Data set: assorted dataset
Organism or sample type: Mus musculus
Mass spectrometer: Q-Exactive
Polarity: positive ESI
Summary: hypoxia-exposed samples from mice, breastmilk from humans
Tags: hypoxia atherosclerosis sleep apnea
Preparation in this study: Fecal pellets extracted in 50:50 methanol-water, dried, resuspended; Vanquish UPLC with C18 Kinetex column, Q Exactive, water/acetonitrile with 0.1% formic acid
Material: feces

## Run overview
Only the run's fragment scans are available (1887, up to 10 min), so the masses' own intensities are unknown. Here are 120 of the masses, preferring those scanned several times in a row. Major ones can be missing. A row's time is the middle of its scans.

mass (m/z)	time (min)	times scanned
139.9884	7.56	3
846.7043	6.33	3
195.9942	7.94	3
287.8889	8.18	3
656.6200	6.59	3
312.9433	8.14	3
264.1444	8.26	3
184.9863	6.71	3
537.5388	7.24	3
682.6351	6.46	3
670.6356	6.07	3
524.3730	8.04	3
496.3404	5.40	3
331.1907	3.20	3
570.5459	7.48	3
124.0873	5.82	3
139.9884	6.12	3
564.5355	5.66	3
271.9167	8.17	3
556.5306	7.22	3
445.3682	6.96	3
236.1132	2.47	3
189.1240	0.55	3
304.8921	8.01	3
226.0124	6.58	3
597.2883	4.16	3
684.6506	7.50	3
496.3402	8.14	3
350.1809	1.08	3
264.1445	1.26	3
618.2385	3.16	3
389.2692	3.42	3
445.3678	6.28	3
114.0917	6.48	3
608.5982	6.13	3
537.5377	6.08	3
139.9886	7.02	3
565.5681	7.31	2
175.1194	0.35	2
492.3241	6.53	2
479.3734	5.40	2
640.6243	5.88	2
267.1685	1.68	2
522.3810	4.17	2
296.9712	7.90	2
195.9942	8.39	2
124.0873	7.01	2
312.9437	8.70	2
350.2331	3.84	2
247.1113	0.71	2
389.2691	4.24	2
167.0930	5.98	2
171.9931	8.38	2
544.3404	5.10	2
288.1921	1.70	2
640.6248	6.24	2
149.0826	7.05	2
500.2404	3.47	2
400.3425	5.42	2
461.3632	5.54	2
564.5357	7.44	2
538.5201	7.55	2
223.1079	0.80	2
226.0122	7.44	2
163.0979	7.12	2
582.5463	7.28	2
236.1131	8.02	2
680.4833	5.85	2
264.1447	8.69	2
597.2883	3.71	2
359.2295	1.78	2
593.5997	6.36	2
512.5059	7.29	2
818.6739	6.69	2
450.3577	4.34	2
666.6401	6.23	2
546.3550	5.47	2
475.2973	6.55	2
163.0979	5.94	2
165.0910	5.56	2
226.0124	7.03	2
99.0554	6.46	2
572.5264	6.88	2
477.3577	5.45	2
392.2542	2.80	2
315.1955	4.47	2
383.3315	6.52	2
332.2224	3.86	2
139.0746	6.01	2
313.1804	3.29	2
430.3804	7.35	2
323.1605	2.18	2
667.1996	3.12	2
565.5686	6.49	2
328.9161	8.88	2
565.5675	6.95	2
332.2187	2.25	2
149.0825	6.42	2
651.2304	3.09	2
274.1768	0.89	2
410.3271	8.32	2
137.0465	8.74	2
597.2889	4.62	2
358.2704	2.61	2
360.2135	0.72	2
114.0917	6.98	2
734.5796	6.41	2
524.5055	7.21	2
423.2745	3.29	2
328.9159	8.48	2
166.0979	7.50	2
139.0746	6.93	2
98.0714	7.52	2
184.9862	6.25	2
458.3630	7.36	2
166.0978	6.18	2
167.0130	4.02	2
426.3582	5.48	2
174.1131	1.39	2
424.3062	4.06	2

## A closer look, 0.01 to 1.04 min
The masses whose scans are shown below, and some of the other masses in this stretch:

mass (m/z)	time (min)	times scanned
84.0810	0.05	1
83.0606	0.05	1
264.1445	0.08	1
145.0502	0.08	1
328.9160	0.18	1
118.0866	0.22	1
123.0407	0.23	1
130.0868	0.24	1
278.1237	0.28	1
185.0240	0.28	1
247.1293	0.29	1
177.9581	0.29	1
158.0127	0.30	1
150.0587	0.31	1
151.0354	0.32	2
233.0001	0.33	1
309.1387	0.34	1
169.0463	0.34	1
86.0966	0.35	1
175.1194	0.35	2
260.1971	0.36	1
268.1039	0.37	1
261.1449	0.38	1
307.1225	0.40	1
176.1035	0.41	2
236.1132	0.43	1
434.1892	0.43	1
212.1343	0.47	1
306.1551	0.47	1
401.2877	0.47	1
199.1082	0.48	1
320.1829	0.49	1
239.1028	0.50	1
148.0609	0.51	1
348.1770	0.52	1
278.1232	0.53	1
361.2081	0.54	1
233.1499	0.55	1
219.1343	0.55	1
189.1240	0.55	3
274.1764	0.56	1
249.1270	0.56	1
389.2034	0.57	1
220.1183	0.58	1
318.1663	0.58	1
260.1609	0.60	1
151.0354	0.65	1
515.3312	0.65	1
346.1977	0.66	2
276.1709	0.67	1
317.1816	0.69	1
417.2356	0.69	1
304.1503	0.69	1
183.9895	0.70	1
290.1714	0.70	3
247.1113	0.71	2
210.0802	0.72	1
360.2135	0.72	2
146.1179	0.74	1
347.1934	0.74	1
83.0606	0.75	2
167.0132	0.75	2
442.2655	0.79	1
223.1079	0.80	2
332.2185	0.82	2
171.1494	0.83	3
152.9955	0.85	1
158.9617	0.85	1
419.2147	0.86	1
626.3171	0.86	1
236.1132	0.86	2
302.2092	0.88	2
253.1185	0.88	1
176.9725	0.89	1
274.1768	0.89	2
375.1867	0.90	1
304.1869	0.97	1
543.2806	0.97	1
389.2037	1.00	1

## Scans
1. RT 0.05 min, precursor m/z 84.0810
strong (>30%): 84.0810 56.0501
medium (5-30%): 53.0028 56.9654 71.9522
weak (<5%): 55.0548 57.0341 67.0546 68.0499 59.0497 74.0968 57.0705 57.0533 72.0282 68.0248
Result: Ion formula C5H10N+; adduct and structure open. (p = 1.00).
Peak formulas, by exact mass:
  84.0810 precursor
  68.0499 C4H6N+
  67.0546 C5H7+
  57.0705 C4H9+
  56.0501 C3H6N+
  55.0548 C4H7+

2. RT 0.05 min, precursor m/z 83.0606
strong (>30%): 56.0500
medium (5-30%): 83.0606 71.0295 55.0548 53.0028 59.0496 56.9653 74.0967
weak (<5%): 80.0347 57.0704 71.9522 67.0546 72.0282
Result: Likely formula C4H6N2 ([M+H]+, ion C4H7N2+). (p = 0.97).
Possible structures for C4H6N2 [M+H]+ (probability):
  32% Fomepizole, Cc1cn[nH]c1
  6% 4-methylimidazole, Cc1cnc[nH]1
  62% not listed
Peak formulas, by exact mass:
  83.0606 precursor
  56.0500 C3H6N+

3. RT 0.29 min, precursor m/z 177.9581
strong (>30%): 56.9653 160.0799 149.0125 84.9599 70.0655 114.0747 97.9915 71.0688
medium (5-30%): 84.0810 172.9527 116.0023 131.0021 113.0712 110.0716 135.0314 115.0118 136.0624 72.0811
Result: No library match. No confident formula. Losses from the precursor: HPO3 to 97.9915.

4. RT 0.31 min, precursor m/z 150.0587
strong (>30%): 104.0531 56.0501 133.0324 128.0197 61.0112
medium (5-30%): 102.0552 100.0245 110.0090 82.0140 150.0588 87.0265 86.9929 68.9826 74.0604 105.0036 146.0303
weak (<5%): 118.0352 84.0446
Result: Level 3: C5H11NO2S | [M+H]+ | Methionine or isomer | CSCCC(N)C(=O)O. Belongs to Organic acids and derivatives > Carboxylic acids and derivatives.
Peak formulas, by exact mass:
  150.0588 precursor
  133.0324 C5H9O2S+
  104.0531 C4H10NS+
  102.0552 C4H8NO2+
  87.0265 C4H7S+
  84.0446 C4H6NO+
  74.0604 C3H8NO+
  61.0112 C2H5S+
  56.0501 C3H6N+

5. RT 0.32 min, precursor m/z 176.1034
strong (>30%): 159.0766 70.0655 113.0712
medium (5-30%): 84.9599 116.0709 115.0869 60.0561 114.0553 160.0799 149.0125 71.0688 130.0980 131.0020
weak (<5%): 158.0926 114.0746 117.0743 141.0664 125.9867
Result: Neutral formula C6H13N3O3 ([M+H]+); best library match Citrulline, SMILES NC(=O)NCCCC(N)C(=O)O. Belongs to Carboxylic acids and derivatives.
Peak formulas, by exact mass:
  159.0766 C6H11N2O3+
  141.0664 C6H9N2O2+
  130.0980 C5H12N3O+
  116.0709 C5H10NO2+
  115.0869 C5H11N2O+
  114.0553 C5H8NO2+
  113.0712 C5H9N2O+
  70.0655 C4H8N+

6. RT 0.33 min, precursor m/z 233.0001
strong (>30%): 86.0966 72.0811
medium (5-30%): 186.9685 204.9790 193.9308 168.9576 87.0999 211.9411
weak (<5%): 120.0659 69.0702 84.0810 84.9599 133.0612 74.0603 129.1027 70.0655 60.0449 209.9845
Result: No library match. No confident formula.

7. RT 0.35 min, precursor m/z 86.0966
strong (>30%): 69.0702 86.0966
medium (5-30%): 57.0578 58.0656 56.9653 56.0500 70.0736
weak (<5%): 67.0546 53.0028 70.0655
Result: Ion formula C5H12N+; adduct and structure open. (p = 1.00).
Peak formulas, by exact mass:
  86.0966 precursor
  69.0702 C5H9+
  58.0656 C3H8N+
  56.0500 C3H6N+

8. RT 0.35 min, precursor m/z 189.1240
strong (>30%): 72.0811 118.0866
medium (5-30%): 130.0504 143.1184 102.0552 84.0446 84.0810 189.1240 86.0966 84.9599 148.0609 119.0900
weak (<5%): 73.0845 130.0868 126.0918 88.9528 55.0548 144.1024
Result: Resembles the [M+H]+ spectrum of Gly-Val (CC(C)C(NC(=O)CN)C(=O)O, m/z 175.1077); the precursor differs by +CH2. Likely C8H16N2O3, observed as [M+H]+. The formula is firmer than the structure.
Peak formulas, by exact mass:
  189.1240 precursor
  144.1024 C7H14NO2+
  143.1184 C7H15N2O+
  130.0868 C6H12NO2+
  118.0866 C5H12NO2+
  86.0966 C5H12N+
  84.0810 C5H10N+
  84.0446 C4H6NO+
  72.0811 C4H10N+
  55.0548 C4H7+

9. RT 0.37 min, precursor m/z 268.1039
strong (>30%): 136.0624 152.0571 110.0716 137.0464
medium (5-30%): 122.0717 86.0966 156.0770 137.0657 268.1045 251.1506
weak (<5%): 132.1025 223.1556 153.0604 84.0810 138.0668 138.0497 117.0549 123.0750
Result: Likely formula C10H13N5O4 ([M+H]+, ion C10H14N5O4+). (p = 0.98).
Possible structures for C10H13N5O4 [M+H]+ (probability):
  14% 2'-Deoxyguanosine, N=c1nc(O)c2ncn(C3CC(O)C(CO)O3)c2[nH]1
  86% not listed
Peak formulas, by exact mass:
  268.1045 precursor
  156.0770 C6H10N3O2+
  152.0571 C5H6N5O+
  137.0464 C5H5N4O+
  136.0624 C5H6N5+
  122.0717 C6H8N3+
  110.0716 C5H8N3+

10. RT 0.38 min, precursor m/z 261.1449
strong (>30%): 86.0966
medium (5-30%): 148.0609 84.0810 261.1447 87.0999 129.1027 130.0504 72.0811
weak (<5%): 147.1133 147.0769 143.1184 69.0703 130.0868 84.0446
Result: C11H20N2O5, seen as [M+H]+. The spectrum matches Leu-Glu, CC(C)CC(N)C(=O)NC(CCC(=O)O)C(=O)O (MSI level 2). Isomers are not excluded.
Peak formulas, by exact mass:
  261.1447 precursor
  148.0609 C5H10NO4+
  147.1133 C6H15N2O2+
  147.0769 C5H11N2O3+
  143.1184 C7H15N2O+
  130.0868 C6H12NO2+
  130.0504 C5H8NO3+
  129.1027 C6H13N2O+
  86.0966 C5H12N+
  84.0810 C5H10N+
  84.0446 C4H6NO+
  72.0811 C4H10N+
  69.0703 C5H9+

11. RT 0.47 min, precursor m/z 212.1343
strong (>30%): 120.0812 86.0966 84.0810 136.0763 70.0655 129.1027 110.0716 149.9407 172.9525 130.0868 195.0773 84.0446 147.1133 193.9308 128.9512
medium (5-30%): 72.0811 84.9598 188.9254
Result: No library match. No confident formula.

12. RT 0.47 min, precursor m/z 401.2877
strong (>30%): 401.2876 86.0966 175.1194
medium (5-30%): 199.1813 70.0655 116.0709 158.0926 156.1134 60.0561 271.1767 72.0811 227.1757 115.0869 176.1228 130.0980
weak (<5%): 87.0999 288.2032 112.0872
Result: isoleucylleucylarginine, CCC(C)C(N)C(=O)NC(CC(C)C)C(=O)NC(CCCN=C(N)N)C(=O)O or a close isomer (C18H36N6O4, [M+H]+). (p = 0.97). Likely class: Polypeptides.
Peak formulas, by exact mass:
  401.2876 precursor
  288.2032 C12H26N5O3+
  271.1767 C12H23N4O3+
  227.1757 C12H23N2O2+
  199.1813 C11H23N2O+
  175.1194 C6H15N4O2+
  158.0926 C6H12N3O2+
  156.1134 C7H14N3O+
  130.0980 C5H12N3O+
  116.0709 C5H10NO2+
  115.0869 C5H11N2O+
  112.0872 C5H10N3+
  86.0966 C5H12N+
  72.0811 C4H10N+
  70.0655 C4H8N+

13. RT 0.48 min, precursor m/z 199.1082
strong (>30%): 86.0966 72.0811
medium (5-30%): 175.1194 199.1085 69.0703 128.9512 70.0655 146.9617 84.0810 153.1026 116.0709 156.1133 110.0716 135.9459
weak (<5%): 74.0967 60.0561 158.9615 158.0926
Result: Ion formula C9H15N2O3+; adduct and structure open. This scan alone may not settle the call. (p = 0.97).
Peak formulas, by exact mass:
  199.1085 precursor
  153.1026 C8H13N2O+
  116.0709 C5H10NO2+
  86.0966 C5H12N+
  84.0810 C5H10N+
  74.0967 C4H12N+
  72.0811 C4H10N+
  70.0655 C4H8N+
  69.0703 C5H9+

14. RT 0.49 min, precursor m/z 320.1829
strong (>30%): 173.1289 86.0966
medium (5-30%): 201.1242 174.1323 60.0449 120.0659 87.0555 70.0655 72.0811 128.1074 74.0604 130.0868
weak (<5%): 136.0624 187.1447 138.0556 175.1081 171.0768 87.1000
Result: Likely formula C13H25N3O6 ([M+H]+, ion C13H26N3O6+). (p = 0.97).
Peak formulas, by exact mass:
  201.1242 C9H17N2O3+
  187.1447 C9H19N2O2+
  173.1289 C8H17N2O2+
  138.0556 C7H8NO2+
  130.0868 C6H12NO2+
  128.1074 C7H14NO+
  120.0659 C4H10NO3+
  87.0555 C3H7N2O+
  86.0966 C5H12N+
  74.0604 C3H8NO+
  72.0811 C4H10N+
  70.0655 C4H8N+
  60.0449 C2H6NO+

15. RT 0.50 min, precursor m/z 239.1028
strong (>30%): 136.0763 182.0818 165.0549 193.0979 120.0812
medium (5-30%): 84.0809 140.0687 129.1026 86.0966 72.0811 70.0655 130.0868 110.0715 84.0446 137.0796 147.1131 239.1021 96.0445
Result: Tentative: Gly-Tyr (C11H14N2O4, [M+H]+), c1(CC(NC(=O)CN)C(=O)O)ccc(O)cc1, or a close isomer.
Peak formulas, by exact mass:
  239.1021 precursor
  193.0979 C10H13N2O2+
  182.0818 C9H12NO3+
  165.0549 C9H9O3+
  136.0763 C8H10NO+
  130.0868 C6H12NO2+
  120.0812 C8H10N+
  86.0966 C5H12N+
  84.0809 C5H10N+
  72.0811 C4H10N+
  70.0655 C4H8N+

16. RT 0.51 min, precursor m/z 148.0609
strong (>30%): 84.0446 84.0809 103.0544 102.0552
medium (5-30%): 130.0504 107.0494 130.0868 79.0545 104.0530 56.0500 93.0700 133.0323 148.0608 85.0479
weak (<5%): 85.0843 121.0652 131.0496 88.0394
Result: C5H9NO4, seen as [M+H]+; assigned to glutamic acid, NC(CCC(=O)O)C(=O)O. (p = 0.96).
Possible structures for C5H9NO4 [M+H]+ (probability):
  96% glutamic acid, NC(CCC(=O)O)C(=O)O
  4% not listed
Peak formulas, by exact mass:
  148.0608 precursor
  130.0504 C5H8NO3+
  102.0552 C4H8NO2+
  88.0394 C3H6NO2+
  84.0446 C4H6NO+
  56.0500 C3H6N+

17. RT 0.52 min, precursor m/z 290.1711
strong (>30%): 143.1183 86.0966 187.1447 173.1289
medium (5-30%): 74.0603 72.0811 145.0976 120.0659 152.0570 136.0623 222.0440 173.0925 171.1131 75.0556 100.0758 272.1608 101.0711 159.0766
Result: Likely formula C12H23N3O5 ([M+H]+, ion C12H24N3O5+). (p = 0.96).
Possible structures for C12H23N3O5 [M+H]+ (probability):
  23% Gly-Ile-Thr, CCC(C)C(NC(=O)CN)C(=O)NC(C(=O)O)C(C)O
  5% Gly-Leu-Thr, CC(C)CC(NC(=O)CN)C(=O)NC(C(=O)O)C(C)O
  72% not listed
Peak formulas, by exact mass:
  272.1608 C12H22N3O4+
  187.1447 C9H19N2O2+
  173.1289 C8H17N2O2+
  173.0925 C7H13N2O3+
  171.1131 C8H15N2O2+
  159.0766 C6H11N2O3+
  145.0976 C6H13N2O2+
  143.1183 C7H15N2O+
  120.0659 C4H10NO3+
  101.0711 C4H9N2O+
  100.0758 C5H10NO+
  86.0966 C5H12N+
  75.0556 C2H7N2O+
  74.0603 C3H8NO+
  72.0811 C4H10N+

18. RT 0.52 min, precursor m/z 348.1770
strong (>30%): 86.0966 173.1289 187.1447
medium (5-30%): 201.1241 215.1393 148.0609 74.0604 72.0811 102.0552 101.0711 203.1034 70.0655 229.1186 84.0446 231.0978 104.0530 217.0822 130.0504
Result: Likely formula C14H25N3O7 ([M+H]+, ion C14H26N3O7+). (p = 0.96). Likely class: Polypeptides.
Possible structures for C14H25N3O7 [M+H]+ (probability):
  17% Leu-Ser-Glu, CC(C)CC(N)C(=O)NC(CO)C(=O)NC(CCC(=O)O)C(=O)O
  83% not listed
Peak formulas, by exact mass:
  231.0978 C9H15N2O5+
  229.1186 C10H17N2O4+
  217.0822 C8H13N2O5+
  215.1393 C10H19N2O3+
  203.1034 C8H15N2O4+
  201.1241 C9H17N2O3+
  187.1447 C9H19N2O2+
  173.1289 C8H17N2O2+
  148.0609 C5H10NO4+
  130.0504 C5H8NO3+
  102.0552 C4H8NO2+
  101.0711 C4H9N2O+
  86.0966 C5H12N+
  84.0446 C4H6NO+
  74.0604 C3H8NO+
  72.0811 C4H10N+
  70.0655 C4H8N+

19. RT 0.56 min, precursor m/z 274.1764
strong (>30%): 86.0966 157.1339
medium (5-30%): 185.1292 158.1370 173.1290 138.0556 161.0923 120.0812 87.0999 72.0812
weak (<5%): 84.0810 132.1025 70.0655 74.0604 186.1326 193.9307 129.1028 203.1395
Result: Likely formula C12H23N3O4 ([M+H]+, ion C12H24N3O4+). (p = 0.97). Likely class: Polypeptides.
Possible structures for C12H23N3O4 [M+H]+ (probability):
  15% Ile-Ala-Ala, CCC(C)C(N)C(=O)NC(C)C(=O)NC(C)C(=O)O
  11% Leu-Ala-Ala, CC(C)CC(N)C(=O)NC(C)C(=O)NC(C)C(=O)O
  74% not listed
Peak formulas, by exact mass:
  185.1292 C9H17N2O2+
  173.1290 C8H17N2O2+
  161.0923 C6H13N2O3+
  157.1339 C8H17N2O+
  138.0556 C7H8NO2+
  132.1025 C6H14NO2+
  120.0812 C8H10N+
  86.0966 C5H12N+
  84.0810 C5H10N+
  72.0812 C4H10N+
  70.0655 C4H8N+

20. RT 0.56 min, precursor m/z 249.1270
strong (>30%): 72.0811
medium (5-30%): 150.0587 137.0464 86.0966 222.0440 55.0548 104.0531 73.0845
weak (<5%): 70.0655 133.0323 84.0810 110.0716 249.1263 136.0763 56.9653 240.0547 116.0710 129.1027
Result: [M+H]+ of C10H20N2O3S; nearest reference C(=O)(O)C(CCSC)NC(=O)C(N)C(C)C, or a close isomer. Compound class: Organic acids and derivatives > Carboxylic acids and derivatives.
Peak formulas, by exact mass:
  249.1263 precursor
  150.0587 C5H12NO2S+
  133.0323 C5H9O2S+
  104.0531 C4H10NS+
  86.0966 C5H12N+
  84.0810 C5H10N+
  72.0811 C4H10N+
  70.0655 C4H8N+
  55.0548 C4H7+

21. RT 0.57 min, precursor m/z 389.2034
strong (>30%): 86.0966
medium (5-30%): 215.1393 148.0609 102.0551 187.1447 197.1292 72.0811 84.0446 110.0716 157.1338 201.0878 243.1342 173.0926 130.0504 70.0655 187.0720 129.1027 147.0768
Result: Likely formula C16H28N4O7 ([M+H]+, ion C16H29N4O7+). (p = 0.98). Likely class: Polypeptides.
Peak formulas, by exact mass:
  243.1342 C11H19N2O4+
  215.1393 C10H19N2O3+
  201.0878 C8H13N2O4+
  197.1292 C10H17N2O2+
  187.1447 C9H19N2O2+
  187.0720 C7H11N2O4+
  173.0926 C7H13N2O3+
  157.1338 C8H17N2O+
  148.0609 C5H10NO4+
  147.0768 C5H11N2O3+
  130.0504 C5H8NO3+
  129.1027 C6H13N2O+
  110.0716 C5H8N3+
  102.0551 C4H8NO2+
  86.0966 C5H12N+
  84.0446 C4H6NO+
  72.0811 C4H10N+
  70.0655 C4H8N+

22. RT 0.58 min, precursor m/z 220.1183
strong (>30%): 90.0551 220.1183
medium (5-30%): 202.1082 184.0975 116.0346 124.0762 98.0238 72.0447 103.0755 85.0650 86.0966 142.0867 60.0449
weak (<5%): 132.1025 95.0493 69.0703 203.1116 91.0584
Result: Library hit: pantothenic acid; C9H17NO5; [M+H]+; CC(C)(CO)C(O)C(=O)NCCC(=O)O. Compound class: Organic oxygen compounds > Organooxygen compounds.
Peak formulas, by exact mass:
  220.1183 precursor
  202.1082 C9H16NO4+
  184.0975 C9H14NO3+
  142.0867 C7H12NO2+
  124.0762 C7H10NO+
  116.0346 C4H6NO3+
  103.0755 C5H11O2+
  98.0238 C4H4NO2+
  95.0493 C6H7O+
  90.0551 C3H8NO2+
  86.0966 C5H12N+
  85.0650 C5H9O+
  72.0447 C3H6NO+
  69.0703 C5H9+

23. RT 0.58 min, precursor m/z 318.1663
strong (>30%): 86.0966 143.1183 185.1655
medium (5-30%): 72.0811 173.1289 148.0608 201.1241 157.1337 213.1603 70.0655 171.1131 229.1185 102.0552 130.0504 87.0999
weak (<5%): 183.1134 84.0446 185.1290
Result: Likely formula C13H23N3O6 ([M+H]+, ion C13H24N3O6+). (p = 0.99). Likely class: Polypeptides.
Peak formulas, by exact mass:
  229.1185 C10H17N2O4+
  213.1603 C11H21N2O2+
  201.1241 C9H17N2O3+
  185.1655 C10H21N2O+
  185.1290 C9H17N2O2+
  183.1134 C9H15N2O2+
  173.1289 C8H17N2O2+
  171.1131 C8H15N2O2+
  157.1337 C8H17N2O+
  148.0608 C5H10NO4+
  143.1183 C7H15N2O+
  130.0504 C5H8NO3+
  102.0552 C4H8NO2+
  86.0966 C5H12N+
  84.0446 C4H6NO+
  72.0811 C4H10N+
  70.0655 C4H8N+

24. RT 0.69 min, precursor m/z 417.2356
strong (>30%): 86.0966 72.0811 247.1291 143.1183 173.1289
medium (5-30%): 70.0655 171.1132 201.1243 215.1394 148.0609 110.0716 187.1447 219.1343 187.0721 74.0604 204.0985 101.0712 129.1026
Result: Likely formula C18H32N4O7 ([M+H]+, ion C18H33N4O7+). (p = 0.82). Likely class: Polypeptides. This scan alone may not settle the call.
Peak formulas, by exact mass:
  247.1291 C10H19N2O5+
  219.1343 C9H19N2O4+
  215.1394 C10H19N2O3+
  204.0985 C7H14N3O4+
  201.1243 C9H17N2O3+
  187.1447 C9H19N2O2+
  187.0721 C7H11N2O4+
  173.1289 C8H17N2O2+
  171.1132 C8H15N2O2+
  148.0609 C5H10NO4+
  143.1183 C7H15N2O+
  129.1026 C6H13N2O+
  110.0716 C5H8N3+
  101.0712 C4H9N2O+
  86.0966 C5H12N+
  74.0604 C3H8NO+
  72.0811 C4H10N+
  70.0655 C4H8N+

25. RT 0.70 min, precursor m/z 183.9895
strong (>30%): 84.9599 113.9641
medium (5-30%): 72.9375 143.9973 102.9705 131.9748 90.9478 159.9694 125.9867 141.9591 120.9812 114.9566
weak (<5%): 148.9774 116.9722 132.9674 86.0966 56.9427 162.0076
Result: Likely inorganic or metal-containing ion. (p = 0.80)

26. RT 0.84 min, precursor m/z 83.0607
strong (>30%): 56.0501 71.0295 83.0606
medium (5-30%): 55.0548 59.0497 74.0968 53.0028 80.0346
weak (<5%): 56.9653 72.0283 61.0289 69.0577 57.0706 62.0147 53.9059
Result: Likely formula C4H6N2 ([M+H]+, ion C4H7N2+).

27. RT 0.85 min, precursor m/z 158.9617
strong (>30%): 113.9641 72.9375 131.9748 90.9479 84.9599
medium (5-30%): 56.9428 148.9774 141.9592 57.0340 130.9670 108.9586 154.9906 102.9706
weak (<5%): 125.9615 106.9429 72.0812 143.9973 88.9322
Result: Likely salt cluster ion. (p = 0.80)

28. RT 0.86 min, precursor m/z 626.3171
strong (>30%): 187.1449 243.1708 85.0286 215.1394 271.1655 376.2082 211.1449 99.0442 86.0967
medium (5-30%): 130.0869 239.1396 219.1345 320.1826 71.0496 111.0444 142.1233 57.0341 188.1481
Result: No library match. No confident formula. Low-mass fragments fit 142.1233 C8H16NO+, 130.0869 C6H12NO2+, 111.0444 C6H7O2+, 99.0442 C5H7O2+, 86.0967 C5H12N+, 85.0286 C4H5O2+, 71.0496 C4H7O+, 57.0341 C3H5O+. Commonly read as 86.0967 (leucine or isoleucine immonium), though other structures fit.

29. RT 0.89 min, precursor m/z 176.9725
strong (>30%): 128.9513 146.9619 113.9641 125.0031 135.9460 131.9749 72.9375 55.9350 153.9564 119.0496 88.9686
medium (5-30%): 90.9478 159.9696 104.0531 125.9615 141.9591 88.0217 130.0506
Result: Likely inorganic or metal-containing ion. (p = 0.80)

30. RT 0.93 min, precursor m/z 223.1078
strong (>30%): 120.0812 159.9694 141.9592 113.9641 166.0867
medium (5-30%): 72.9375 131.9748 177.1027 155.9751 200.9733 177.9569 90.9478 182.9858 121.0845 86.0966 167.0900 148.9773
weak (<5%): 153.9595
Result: Glycyl-phenylalanine, NCC(=O)NC(Cc1ccccc1)C(=O)O or a close isomer (C11H14N2O3, [M+H]+). Some main peaks are unassigned, so the spectrum may be mixed.

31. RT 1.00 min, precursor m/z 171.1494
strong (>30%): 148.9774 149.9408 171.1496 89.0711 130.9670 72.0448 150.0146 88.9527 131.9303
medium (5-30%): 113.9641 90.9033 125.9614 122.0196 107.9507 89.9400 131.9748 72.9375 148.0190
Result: Best ion formula, uncertain: C9H19N2O+. Some main peaks are unassigned, so the spectrum may be mixed.

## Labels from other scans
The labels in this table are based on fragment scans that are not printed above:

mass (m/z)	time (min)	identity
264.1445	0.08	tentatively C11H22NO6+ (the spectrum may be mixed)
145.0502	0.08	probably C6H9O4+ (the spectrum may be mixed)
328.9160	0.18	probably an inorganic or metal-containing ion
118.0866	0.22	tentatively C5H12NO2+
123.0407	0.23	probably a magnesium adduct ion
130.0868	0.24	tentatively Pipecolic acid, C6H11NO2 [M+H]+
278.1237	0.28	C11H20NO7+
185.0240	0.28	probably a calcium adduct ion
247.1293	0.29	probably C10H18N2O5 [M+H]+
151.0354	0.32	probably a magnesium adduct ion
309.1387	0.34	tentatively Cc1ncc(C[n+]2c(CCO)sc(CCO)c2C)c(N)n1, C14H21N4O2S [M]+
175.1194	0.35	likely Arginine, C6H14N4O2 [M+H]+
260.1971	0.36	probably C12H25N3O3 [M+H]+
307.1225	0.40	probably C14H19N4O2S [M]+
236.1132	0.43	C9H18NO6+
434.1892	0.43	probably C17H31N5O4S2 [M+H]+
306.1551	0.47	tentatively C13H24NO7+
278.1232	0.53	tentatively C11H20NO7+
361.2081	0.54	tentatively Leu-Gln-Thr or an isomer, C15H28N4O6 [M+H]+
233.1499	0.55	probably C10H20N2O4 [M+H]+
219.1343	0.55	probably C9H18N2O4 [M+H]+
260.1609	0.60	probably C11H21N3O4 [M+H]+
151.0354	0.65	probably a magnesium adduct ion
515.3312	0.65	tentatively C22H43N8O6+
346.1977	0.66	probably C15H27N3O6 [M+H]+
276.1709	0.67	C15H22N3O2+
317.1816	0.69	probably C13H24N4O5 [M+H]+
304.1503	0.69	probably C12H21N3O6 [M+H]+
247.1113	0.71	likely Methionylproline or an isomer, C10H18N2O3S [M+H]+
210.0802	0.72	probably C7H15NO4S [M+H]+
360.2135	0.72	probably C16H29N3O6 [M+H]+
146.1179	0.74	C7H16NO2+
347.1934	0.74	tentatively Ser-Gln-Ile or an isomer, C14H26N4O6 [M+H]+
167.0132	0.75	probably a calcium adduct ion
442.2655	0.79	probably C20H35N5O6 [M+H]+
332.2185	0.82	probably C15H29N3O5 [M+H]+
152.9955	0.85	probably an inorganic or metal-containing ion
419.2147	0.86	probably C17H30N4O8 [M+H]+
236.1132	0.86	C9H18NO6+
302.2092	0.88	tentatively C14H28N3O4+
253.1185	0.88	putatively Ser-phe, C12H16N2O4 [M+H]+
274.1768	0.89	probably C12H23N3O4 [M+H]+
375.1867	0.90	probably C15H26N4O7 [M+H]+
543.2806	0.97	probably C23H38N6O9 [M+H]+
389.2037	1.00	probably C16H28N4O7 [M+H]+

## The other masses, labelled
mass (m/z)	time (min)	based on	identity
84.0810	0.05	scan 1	C5H10N+
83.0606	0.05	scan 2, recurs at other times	probably C4H6N2 [M+H]+ (perhaps background, or a peak's tail)
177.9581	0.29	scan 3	no label
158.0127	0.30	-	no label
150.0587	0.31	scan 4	tentatively Methionine or an isomer, C5H11NO2S [M+H]+
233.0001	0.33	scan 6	no label
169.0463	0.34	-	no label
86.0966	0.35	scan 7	C5H12N+
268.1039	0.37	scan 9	probably C10H13N5O4 [M+H]+
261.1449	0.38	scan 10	putatively Leu-Glu or an isomer, C11H20N2O5 [M+H]+
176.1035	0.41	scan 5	putatively Citrulline, C6H13N3O3 [M+H]+
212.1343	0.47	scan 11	no label
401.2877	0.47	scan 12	isoleucylleucylarginine or an isomer, C18H36N6O4 [M+H]+
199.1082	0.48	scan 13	probably C9H15N2O3+
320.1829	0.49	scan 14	probably C13H25N3O6 [M+H]+
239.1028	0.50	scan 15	tentatively Gly-Tyr or an isomer, C11H14N2O4 [M+H]+
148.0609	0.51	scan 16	glutamic acid, C5H9NO4 [M+H]+
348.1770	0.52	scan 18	probably C14H25N3O7 [M+H]+
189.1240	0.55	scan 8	probably C8H16N2O3 [M+H]+
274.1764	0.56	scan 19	probably C12H23N3O4 [M+H]+
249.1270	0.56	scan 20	tentatively CSCCC(NC(=O)C(N)C(C)C)C(=O)O or an isomer, C10H20N2O3S [M+H]+
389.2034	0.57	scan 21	probably C16H28N4O7 [M+H]+
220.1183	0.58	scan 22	putatively pantothenic acid, C9H17NO5 [M+H]+
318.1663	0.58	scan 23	probably C13H23N3O6 [M+H]+
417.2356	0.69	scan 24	probably C18H32N4O7 [M+H]+
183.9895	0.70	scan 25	probably an inorganic or metal-containing ion
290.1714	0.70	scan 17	probably C12H23N3O5 [M+H]+
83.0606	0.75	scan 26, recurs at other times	probably C4H6N2 [M+H]+ (perhaps background, or a peak's tail)
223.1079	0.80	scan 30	likely Glycyl-phenylalanine or an isomer, C11H14N2O3 [M+H]+ (the spectrum may be mixed)
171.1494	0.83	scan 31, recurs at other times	tentatively C9H19N2O+ (the spectrum may be mixed) (perhaps background, or a peak's tail)
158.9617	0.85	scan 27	probably a salt cluster ion
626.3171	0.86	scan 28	no label
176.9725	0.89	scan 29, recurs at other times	probably an inorganic or metal-containing ion (perhaps background, or a peak's tail)
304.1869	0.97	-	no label